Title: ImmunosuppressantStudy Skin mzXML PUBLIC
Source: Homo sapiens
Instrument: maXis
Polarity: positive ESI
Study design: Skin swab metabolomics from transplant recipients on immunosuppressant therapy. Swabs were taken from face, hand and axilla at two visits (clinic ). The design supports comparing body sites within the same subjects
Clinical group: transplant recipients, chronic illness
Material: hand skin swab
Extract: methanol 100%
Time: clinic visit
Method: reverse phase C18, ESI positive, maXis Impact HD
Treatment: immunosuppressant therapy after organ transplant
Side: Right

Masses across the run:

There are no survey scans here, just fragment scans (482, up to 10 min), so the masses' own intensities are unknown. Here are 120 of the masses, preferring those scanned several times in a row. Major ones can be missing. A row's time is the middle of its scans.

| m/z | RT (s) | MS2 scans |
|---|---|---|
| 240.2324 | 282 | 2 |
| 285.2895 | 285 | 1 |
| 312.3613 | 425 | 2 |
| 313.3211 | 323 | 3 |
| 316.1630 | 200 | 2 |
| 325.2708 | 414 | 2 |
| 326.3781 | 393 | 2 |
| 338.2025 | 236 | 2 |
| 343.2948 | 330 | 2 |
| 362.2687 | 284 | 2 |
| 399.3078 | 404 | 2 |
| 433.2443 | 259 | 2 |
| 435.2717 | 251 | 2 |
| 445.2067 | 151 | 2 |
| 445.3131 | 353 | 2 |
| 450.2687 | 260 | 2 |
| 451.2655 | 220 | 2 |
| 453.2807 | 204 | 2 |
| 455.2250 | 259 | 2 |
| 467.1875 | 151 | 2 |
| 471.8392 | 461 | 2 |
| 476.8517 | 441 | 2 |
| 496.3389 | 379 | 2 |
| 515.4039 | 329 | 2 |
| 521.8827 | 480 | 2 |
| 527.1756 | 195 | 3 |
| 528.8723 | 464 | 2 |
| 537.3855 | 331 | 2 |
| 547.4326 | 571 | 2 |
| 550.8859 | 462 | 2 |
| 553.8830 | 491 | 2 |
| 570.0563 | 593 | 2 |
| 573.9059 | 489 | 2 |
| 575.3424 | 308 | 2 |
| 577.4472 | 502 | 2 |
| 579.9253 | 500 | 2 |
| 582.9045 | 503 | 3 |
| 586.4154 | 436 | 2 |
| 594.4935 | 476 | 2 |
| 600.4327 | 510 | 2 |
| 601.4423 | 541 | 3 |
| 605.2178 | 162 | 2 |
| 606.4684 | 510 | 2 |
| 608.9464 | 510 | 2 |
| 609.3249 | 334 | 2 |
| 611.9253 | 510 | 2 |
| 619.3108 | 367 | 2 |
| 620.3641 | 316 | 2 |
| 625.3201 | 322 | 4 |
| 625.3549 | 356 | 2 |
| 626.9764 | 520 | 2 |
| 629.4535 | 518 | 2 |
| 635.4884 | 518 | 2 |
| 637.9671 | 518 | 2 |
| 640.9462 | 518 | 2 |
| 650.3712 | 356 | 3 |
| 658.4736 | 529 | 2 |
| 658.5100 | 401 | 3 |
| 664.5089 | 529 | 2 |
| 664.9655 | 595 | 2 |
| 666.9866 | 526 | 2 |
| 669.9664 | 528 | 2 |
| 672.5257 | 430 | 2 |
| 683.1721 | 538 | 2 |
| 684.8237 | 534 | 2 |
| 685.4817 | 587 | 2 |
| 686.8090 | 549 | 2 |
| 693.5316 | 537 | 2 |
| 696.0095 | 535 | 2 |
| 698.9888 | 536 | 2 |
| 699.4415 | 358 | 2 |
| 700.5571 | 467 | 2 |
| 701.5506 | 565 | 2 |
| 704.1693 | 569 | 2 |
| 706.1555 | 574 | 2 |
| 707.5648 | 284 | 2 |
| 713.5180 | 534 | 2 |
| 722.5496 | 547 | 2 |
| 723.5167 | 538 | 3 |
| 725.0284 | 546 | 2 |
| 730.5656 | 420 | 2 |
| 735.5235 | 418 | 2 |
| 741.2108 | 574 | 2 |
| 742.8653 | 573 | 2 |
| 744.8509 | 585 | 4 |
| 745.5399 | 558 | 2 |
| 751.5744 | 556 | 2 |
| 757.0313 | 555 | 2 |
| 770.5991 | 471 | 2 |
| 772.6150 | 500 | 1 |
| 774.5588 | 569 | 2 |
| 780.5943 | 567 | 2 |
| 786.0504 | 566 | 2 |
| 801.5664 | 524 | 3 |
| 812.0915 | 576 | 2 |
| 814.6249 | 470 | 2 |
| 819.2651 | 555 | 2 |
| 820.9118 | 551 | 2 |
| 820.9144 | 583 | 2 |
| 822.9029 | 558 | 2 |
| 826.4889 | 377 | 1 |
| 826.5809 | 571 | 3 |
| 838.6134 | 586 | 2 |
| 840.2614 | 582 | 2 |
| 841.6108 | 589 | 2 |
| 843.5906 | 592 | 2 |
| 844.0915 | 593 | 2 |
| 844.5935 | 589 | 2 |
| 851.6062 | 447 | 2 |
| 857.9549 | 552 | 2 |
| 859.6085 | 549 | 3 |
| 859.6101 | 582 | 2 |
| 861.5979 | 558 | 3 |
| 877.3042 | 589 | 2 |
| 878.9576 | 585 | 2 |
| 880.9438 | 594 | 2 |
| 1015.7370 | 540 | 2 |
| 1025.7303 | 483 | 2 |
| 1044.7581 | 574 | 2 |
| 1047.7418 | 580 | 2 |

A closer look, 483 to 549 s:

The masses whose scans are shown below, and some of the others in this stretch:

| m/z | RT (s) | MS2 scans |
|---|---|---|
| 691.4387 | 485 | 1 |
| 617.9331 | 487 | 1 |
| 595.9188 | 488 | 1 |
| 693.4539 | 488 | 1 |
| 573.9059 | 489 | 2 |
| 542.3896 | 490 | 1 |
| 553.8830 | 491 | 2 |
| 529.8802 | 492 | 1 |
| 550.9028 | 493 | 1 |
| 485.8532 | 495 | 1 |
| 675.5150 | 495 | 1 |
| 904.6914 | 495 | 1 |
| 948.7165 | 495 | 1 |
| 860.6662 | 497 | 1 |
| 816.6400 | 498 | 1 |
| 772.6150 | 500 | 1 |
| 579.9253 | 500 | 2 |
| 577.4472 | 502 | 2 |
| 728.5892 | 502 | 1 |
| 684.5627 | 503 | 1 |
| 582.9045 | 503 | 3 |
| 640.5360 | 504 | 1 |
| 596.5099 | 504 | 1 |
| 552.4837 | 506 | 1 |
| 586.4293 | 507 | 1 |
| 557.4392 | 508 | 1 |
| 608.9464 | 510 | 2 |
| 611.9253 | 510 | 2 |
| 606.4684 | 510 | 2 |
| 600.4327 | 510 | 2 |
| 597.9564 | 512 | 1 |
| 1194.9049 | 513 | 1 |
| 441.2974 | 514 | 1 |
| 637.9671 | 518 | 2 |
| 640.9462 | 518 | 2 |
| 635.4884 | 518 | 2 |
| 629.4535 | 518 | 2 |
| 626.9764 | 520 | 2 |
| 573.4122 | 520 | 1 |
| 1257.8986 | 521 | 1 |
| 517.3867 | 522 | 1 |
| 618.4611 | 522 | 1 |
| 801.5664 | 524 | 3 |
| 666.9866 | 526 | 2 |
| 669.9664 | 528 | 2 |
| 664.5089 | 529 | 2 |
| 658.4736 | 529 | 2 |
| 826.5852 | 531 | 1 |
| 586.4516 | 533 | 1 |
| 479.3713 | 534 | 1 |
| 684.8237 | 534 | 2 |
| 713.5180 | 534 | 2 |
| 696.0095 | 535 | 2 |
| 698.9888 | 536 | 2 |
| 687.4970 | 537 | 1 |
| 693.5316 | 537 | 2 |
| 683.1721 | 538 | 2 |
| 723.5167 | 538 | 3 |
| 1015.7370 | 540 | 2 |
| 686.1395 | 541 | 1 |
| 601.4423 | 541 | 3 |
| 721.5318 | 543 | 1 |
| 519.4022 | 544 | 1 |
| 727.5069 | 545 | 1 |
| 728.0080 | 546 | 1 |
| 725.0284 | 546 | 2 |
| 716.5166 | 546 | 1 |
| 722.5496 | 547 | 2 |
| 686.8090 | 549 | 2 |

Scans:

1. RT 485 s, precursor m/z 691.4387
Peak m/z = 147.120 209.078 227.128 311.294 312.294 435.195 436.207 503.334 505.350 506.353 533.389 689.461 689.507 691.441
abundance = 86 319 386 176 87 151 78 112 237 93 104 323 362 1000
Ion formula C37H64NaO10+; adduct and structure open. This scan alone may not settle the call.

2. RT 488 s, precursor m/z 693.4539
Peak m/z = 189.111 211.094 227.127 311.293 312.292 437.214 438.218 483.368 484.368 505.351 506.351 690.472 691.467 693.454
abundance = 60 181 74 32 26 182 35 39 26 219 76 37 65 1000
Tentative composition C37H66NaO10+.
Peak formulas, by exact mass: 693.454 C37H66NaO10+ precursor; 437.214 C21H34NaO8+; 311.293 C20H39O2+; 211.094 C9H16NaO4+; 189.111 C9H17O4+

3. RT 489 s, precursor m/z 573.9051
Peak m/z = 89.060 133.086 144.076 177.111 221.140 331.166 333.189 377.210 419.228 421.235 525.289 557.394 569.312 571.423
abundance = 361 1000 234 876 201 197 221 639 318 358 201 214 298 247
Low-mass fragments fit 144.076 C5H10N3O2+, 133.086 C6H13O3+, 89.060 C4H9O2+. No formula scored well. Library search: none.

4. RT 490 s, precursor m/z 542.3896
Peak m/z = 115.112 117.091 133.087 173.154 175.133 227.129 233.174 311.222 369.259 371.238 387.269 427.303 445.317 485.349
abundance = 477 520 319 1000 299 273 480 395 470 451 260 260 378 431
Tentative composition C26H56NO10+. This spectrum alone may not be enough to confirm it.

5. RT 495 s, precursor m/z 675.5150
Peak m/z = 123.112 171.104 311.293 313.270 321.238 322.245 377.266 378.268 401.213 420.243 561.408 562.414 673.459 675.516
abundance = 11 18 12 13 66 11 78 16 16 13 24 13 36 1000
No formula scored well. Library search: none.

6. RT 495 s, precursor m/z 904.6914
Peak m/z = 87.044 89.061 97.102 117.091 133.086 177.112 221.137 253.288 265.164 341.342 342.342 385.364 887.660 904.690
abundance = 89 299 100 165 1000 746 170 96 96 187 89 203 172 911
[M+NH4]+ of C46H94O15; a weak lead is CCCCCCCCCCCCCCCCCCOCCOCCOCCOCCOCCOCCOCCOCCOCCOCCOCCOCCOCCOCCO or something close to it. Estimated probability 0.50.
Ranked candidates for C46H94O15 [M+NH4]+: CCCCCCCCCCCCCCCCCCOCCOCCOCCOCCOCCOCCOCCOCCOCCOCCOCCOCCOCCOCCO (35%); other (65%)
Peak formulas, by exact mass: 904.690 C46H98NO15+ precursor; 341.342 C22H45O2+; 265.164 C12H25O6+; 253.288 C18H37+; 177.112 C8H17O4+; 133.086 C6H13O3+; 117.091 C6H13O2+; 97.102 C7H13+; 87.044 C4H7O2+

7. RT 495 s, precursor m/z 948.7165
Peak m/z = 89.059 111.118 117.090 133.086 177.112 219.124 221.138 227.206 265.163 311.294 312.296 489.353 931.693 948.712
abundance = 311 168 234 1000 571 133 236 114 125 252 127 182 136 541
Precursor loses NH3 to 931.693. Low-mass fragments fit 133.086 C6H13O3+, 89.059 C4H9O2+. No formula scored well. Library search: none.

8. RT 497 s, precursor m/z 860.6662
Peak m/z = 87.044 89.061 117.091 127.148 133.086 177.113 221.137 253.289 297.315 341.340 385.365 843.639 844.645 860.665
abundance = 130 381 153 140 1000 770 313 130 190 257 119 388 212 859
C44H94NO14+; most likely C44H90O14 as [M+NH4]+. No structure assigned. Estimated probability 0.73.
Ranked candidates for C44H90O14 [M+NH4]+: CCCCCCCCCCCCCCCCCCOCCOCCOCCOCCOCCOCCOCCOCCOCCOCCOCCOCCOCCO (33%); other (67%)
Peak formulas, by exact mass: 860.665 C44H94NO14+ precursor; 843.639 C44H91O14+ (loss of NH3); 341.340 C22H45O2+; 297.315 C20H41O+; 253.289 C18H37+; 221.137 C10H21O5+; 177.113 C8H17O4+; 133.086 C6H13O3+; 127.148 C9H19+; 117.091 C6H13O2+; 89.061 C4H9O2+; 87.044 C4H7O2+

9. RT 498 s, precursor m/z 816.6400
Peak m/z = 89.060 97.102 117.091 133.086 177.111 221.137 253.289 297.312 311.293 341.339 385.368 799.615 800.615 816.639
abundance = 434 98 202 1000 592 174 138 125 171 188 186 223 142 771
[M+NH4]+ of C42H86O13; a weak lead is CCCCCCCCCCCCCCCCCCOCCOCCOCCOCCOCCOCCOCCOCCOCCOCCOCCOCCO or something close to it. Estimated probability 0.51.
Ranked candidates for C42H86O13 [M+NH4]+: CCCCCCCCCCCCCCCCCCOCCOCCOCCOCCOCCOCCOCCOCCOCCOCCOCCOCCO (40%); CC(CCC(COCCOCCOCCOCCOCCOCCOCCOCCOCCOCCOCCOCCO)C(C)CC(C)(C)C)CC(C)(C)C (3%); other (57%)
Peak formulas, by exact mass: 816.639 C42H90NO13+ precursor; 799.615 C42H87O13+ (loss of NH3); 385.368 C24H49O3+; 341.339 C22H45O2+; 311.293 C20H39O2+; 253.289 C18H37+; 221.137 C10H21O5+; 177.111 C8H17O4+; 133.086 C6H13O3+; 117.091 C6H13O2+; 97.102 C7H13+; 89.060 C4H9O2+

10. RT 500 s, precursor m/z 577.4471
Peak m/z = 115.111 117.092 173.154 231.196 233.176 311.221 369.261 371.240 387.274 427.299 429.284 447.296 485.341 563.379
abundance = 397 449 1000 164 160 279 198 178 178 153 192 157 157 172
Tentative composition C35H61O6+. This scan alone may not settle the call. Estimated probability 0.83.
Peak formulas, by exact mass: 387.274 C21H39O6+ (loss of C14H22); 311.221 C18H31O4+; 233.176 C12H25O4+; 231.196 C13H27O3+; 173.154 C10H21O2+; 115.111 C7H15O+

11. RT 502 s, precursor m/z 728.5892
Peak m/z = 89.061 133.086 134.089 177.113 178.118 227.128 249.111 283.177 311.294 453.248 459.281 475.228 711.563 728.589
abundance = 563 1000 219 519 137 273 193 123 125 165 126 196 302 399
[M+NH4]+ of C38H78O11; a weak lead is CCCCCCCCCCCCCCCCCCOCCOCCOCCOCCOCCOCCOCCOCCOCCOCCO or something close to it. Estimated probability 0.52.
Ranked candidates for C38H78O11 [M+NH4]+: CCCCCCCCCCCCCCCCCCOCCOCCOCCOCCOCCOCCOCCOCCOCCOCCO (38%); other (62%)
Peak formulas, by exact mass: 728.589 C38H82NO11+ precursor; 711.563 C38H79O11+ (loss of NH3); 459.281 C20H43O11+; 311.294 C20H39O2+; 283.177 C12H27O7+; 227.128 C12H19O4+

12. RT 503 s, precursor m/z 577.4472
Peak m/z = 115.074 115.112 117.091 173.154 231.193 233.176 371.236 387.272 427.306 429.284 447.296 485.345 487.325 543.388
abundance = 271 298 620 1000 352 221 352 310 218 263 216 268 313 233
Tentative composition C35H61O6+. This scan alone may not settle the call.

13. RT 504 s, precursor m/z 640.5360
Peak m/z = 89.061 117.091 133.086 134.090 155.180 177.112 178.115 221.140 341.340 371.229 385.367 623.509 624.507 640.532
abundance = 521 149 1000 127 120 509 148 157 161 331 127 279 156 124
C34H74NO9+; most likely C34H70O9 as [M+NH4]+. No structure assigned. Estimated probability 0.78.
Ranked candidates for C34H70O9 [M+NH4]+: CCCCCCCCCCCCCCCCCCOCCOCCOCCOCCOCCOCCOCCOCCO (52%); other (48%)
Peak formulas, by exact mass: 640.532 C34H74NO9+ precursor; 624.507 C33H70NO9+ (loss of CH4); 623.509 C34H71O9+ (loss of NH3); 371.229 C16H35O9+; 341.340 C22H45O2+; 155.180 C11H23+; 117.091 C6H13O2+

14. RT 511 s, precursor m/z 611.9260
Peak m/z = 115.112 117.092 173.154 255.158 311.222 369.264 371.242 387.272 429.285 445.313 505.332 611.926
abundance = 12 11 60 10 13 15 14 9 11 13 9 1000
Low-mass fragments fit 117.092 C6H13O2+, 115.112 C7H15O+. No formula scored well. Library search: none.

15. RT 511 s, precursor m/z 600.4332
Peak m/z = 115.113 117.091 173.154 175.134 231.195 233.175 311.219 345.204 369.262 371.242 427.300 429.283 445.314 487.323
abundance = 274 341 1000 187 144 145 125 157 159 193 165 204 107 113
Low-mass fragments fit 173.154 C10H21O2+, 117.091 C6H13O2+. No formula scored well. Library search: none.

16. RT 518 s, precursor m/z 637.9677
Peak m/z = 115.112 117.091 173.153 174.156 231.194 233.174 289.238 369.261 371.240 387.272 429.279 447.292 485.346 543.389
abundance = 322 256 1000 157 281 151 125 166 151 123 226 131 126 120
Low-mass fragments fit 117.091 C6H13O2+, 115.112 C7H15O+. No formula scored well. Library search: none.

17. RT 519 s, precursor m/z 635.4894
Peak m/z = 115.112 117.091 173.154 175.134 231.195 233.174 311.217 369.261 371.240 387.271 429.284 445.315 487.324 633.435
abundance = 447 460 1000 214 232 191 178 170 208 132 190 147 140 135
Tentative composition C38H67O7+. This scan alone may not settle the call. Estimated probability 0.82.
Peak formulas, by exact mass: 445.315 C24H45O7+ (loss of C14H22); 429.284 C23H41O7+; 233.174 C12H25O4+; 231.195 C13H27O3+; 175.134 C9H19O3+; 173.154 C10H21O2+; 117.091 C6H13O2+; 115.112 C7H15O+

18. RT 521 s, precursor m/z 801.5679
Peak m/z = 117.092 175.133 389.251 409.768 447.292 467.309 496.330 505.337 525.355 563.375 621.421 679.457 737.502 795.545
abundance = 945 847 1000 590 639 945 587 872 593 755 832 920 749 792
Tentative composition C42H82NaO12+. This scan alone may not settle the call.

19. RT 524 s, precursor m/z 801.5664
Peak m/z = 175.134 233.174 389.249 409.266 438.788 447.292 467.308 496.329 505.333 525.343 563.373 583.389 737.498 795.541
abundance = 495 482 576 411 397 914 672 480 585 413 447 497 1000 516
Tentative composition C42H82NaO12+. This scan alone may not settle the call. Estimated probability 0.72.
Peak formulas, by exact mass: 563.373 C27H56NaO10+; 525.343 C27H50NaO8+; 505.333 C24H50NaO9+; 447.292 C21H44NaO8+; 233.174 C12H25O4+; 175.134 C9H19O3+

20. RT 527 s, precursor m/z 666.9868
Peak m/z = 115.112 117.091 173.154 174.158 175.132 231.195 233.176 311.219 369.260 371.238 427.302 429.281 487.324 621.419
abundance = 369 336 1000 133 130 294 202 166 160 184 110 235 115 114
Low-mass fragments fit 173.154 C10H21O2+, 115.112 C7H15O+. No formula scored well. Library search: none.

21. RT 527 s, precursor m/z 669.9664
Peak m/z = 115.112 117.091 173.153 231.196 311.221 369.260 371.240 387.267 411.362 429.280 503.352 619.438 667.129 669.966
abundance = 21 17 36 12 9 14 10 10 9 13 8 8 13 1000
Low-mass fragments fit 117.091 C6H13O2+, 115.112 C7H15O+. No formula scored well. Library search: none.

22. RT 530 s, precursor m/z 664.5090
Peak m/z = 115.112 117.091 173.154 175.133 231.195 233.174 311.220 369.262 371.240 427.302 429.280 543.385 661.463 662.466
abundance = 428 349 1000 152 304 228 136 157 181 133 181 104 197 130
Low-mass fragments fit 117.091 C6H13O2+, 115.112 C7H15O+. No formula scored well. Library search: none.

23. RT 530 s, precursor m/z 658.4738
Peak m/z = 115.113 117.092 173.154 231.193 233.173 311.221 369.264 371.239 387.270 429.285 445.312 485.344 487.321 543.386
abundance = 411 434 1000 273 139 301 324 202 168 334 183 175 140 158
Low-mass fragments fit 117.092 C6H13O2+. No formula scored well. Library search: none.

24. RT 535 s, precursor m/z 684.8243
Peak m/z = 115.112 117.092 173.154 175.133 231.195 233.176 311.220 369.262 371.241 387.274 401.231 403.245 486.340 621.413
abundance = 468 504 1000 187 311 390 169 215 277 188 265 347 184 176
Low-mass fragments fit 173.154 C10H21O2+, 115.112 C7H15O+. No formula scored well. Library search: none.

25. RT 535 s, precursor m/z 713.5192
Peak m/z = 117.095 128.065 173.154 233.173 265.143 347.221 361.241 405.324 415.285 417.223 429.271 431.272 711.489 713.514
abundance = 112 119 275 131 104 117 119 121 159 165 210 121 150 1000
Tentative composition C38H74NaO10+. This ion alone may not settle the call.

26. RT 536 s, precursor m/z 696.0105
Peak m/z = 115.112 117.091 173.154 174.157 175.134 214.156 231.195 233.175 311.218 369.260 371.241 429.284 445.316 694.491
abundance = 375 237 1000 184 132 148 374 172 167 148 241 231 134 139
Low-mass fragments fit 117.091 C6H13O2+, 115.112 C7H15O+. No formula scored well. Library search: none.

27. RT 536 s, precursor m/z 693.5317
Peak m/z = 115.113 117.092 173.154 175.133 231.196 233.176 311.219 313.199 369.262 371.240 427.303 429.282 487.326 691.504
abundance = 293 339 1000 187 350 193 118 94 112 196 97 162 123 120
Low-mass fragments fit 173.154 C10H21O2+, 117.092 C6H13O2+, 115.113 C7H15O+. No formula scored well. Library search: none.

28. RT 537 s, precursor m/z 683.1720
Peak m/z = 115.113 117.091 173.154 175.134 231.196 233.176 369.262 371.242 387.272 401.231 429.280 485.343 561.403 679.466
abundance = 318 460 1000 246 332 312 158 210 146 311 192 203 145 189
Low-mass fragments fit 173.154 C10H21O2+, 115.113 C7H15O+. No formula scored well. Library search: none.

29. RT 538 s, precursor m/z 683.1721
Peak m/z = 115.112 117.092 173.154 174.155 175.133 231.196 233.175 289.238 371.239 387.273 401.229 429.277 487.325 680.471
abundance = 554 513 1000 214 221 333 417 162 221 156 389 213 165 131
Low-mass fragments fit 117.092 C6H13O2+, 115.112 C7H15O+. No formula scored well. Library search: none.

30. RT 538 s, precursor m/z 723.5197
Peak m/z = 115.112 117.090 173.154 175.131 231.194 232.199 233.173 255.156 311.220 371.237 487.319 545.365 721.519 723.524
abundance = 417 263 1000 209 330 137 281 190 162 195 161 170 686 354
Low-mass fragments fit 173.154 C10H21O2+, 115.112 C7H15O+. No formula scored well. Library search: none.

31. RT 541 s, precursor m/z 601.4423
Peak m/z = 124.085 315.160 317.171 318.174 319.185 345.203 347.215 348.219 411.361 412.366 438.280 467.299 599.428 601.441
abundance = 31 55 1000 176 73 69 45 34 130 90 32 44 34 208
Tentative composition C37H61O6+. This scan alone may not settle the call. Much of the strong signal is not assigned to this ion.

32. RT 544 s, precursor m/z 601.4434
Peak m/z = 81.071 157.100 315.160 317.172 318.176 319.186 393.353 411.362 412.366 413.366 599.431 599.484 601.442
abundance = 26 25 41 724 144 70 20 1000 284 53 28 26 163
Tentative composition C37H61O6+. This scan alone may not settle the call.

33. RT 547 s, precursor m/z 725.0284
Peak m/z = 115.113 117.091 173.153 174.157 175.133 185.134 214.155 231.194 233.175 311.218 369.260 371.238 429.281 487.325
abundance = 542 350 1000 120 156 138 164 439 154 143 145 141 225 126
Low-mass fragments fit 117.091 C6H13O2+, 115.113 C7H15O+. No formula scored well. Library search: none.

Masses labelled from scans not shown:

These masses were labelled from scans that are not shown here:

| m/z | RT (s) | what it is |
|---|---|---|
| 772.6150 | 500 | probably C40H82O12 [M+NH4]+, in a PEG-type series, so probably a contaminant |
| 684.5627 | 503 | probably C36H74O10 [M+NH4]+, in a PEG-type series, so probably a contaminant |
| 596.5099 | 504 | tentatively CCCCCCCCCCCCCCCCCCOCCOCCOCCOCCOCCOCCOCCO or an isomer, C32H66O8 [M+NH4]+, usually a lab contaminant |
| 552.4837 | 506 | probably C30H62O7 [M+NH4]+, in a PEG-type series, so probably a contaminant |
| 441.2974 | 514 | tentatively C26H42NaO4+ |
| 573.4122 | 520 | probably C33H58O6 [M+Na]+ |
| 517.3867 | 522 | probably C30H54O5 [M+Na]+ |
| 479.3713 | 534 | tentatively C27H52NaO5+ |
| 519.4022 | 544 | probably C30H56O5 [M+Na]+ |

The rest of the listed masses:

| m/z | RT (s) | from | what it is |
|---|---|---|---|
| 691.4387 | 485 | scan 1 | probably C37H64NaO10+ |
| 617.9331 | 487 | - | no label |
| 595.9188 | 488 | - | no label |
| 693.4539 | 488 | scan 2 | tentatively C37H66NaO10+ |
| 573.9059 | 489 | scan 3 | no label |
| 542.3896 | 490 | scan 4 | tentatively C26H56NO10+ |
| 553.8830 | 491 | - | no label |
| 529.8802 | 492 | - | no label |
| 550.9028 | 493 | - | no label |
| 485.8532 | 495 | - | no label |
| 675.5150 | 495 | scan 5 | no label |
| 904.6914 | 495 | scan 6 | tentatively CCCCCCCCCCCCCCCCCCOCCOCCOCCOCCOCCOCCOCCOCCOCCOCCOCCOCCOCCOCCO or an isomer, C46H94O15 [M+NH4]+, usually a lab contaminant |
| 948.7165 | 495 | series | probably a PEG-type polymer or detergent, one of a series with steps of C2H4O |
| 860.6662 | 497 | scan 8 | probably C44H90O14 [M+NH4]+, in a PEG-type series, so probably a contaminant |
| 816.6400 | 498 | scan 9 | tentatively CCCCCCCCCCCCCCCCCCOCCOCCOCCOCCOCCOCCOCCOCCOCCOCCOCCOCCO or an isomer, C42H86O13 [M+NH4]+, usually a lab contaminant |
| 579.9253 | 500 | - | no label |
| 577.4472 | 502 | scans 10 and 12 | tentatively C35H61O6+ |
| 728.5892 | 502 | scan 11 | tentatively CCCCCCCCCCCCCCCCCCOCCOCCOCCOCCOCCOCCOCCOCCOCCOCCO or an isomer, C38H78O11 [M+NH4]+, usually a lab contaminant |
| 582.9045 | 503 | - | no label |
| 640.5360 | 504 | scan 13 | probably C34H70O9 [M+NH4]+, in a PEG-type series, so probably a contaminant |
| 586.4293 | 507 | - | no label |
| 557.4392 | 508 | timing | probably [M+Na]+ of the molecule that gives 552.4837 (C30H62O7), in a PEG-type series, so probably a contaminant |
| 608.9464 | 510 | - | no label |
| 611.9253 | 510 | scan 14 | no label |
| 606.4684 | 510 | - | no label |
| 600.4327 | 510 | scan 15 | no label |
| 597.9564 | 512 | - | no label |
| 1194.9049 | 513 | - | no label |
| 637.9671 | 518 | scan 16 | no label |
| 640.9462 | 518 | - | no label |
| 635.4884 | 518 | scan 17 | tentatively C38H67O7+ |
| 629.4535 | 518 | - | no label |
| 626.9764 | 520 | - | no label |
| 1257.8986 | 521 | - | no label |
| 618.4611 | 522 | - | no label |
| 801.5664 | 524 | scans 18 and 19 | tentatively C42H82NaO12+ |
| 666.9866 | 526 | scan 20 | no label |
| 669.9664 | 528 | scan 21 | no label |
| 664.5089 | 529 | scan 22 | no label |
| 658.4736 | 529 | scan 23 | no label |
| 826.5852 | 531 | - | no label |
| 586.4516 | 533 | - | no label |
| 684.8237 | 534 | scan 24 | no label |
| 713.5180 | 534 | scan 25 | tentatively C38H74NaO10+ |
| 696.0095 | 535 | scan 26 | no label |
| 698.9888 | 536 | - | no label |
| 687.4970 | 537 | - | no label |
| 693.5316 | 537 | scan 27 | no label |
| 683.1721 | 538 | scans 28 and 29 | no label |
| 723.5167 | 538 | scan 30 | no label |
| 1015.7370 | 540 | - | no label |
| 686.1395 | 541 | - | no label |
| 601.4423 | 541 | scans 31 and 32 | tentatively C37H61O6+ (the spectrum may be mixed) |
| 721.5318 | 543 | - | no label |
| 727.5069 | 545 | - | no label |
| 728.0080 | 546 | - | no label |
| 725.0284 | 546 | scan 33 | no label |
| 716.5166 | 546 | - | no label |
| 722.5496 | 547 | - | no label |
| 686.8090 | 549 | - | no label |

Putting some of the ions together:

- At 506 s, 2 masses probably come from one molecule, C30H62O7, in a PEG-type series, so probably a contaminant: 552.4837 [M+NH4]+ and 557.4392 [M+Na]+.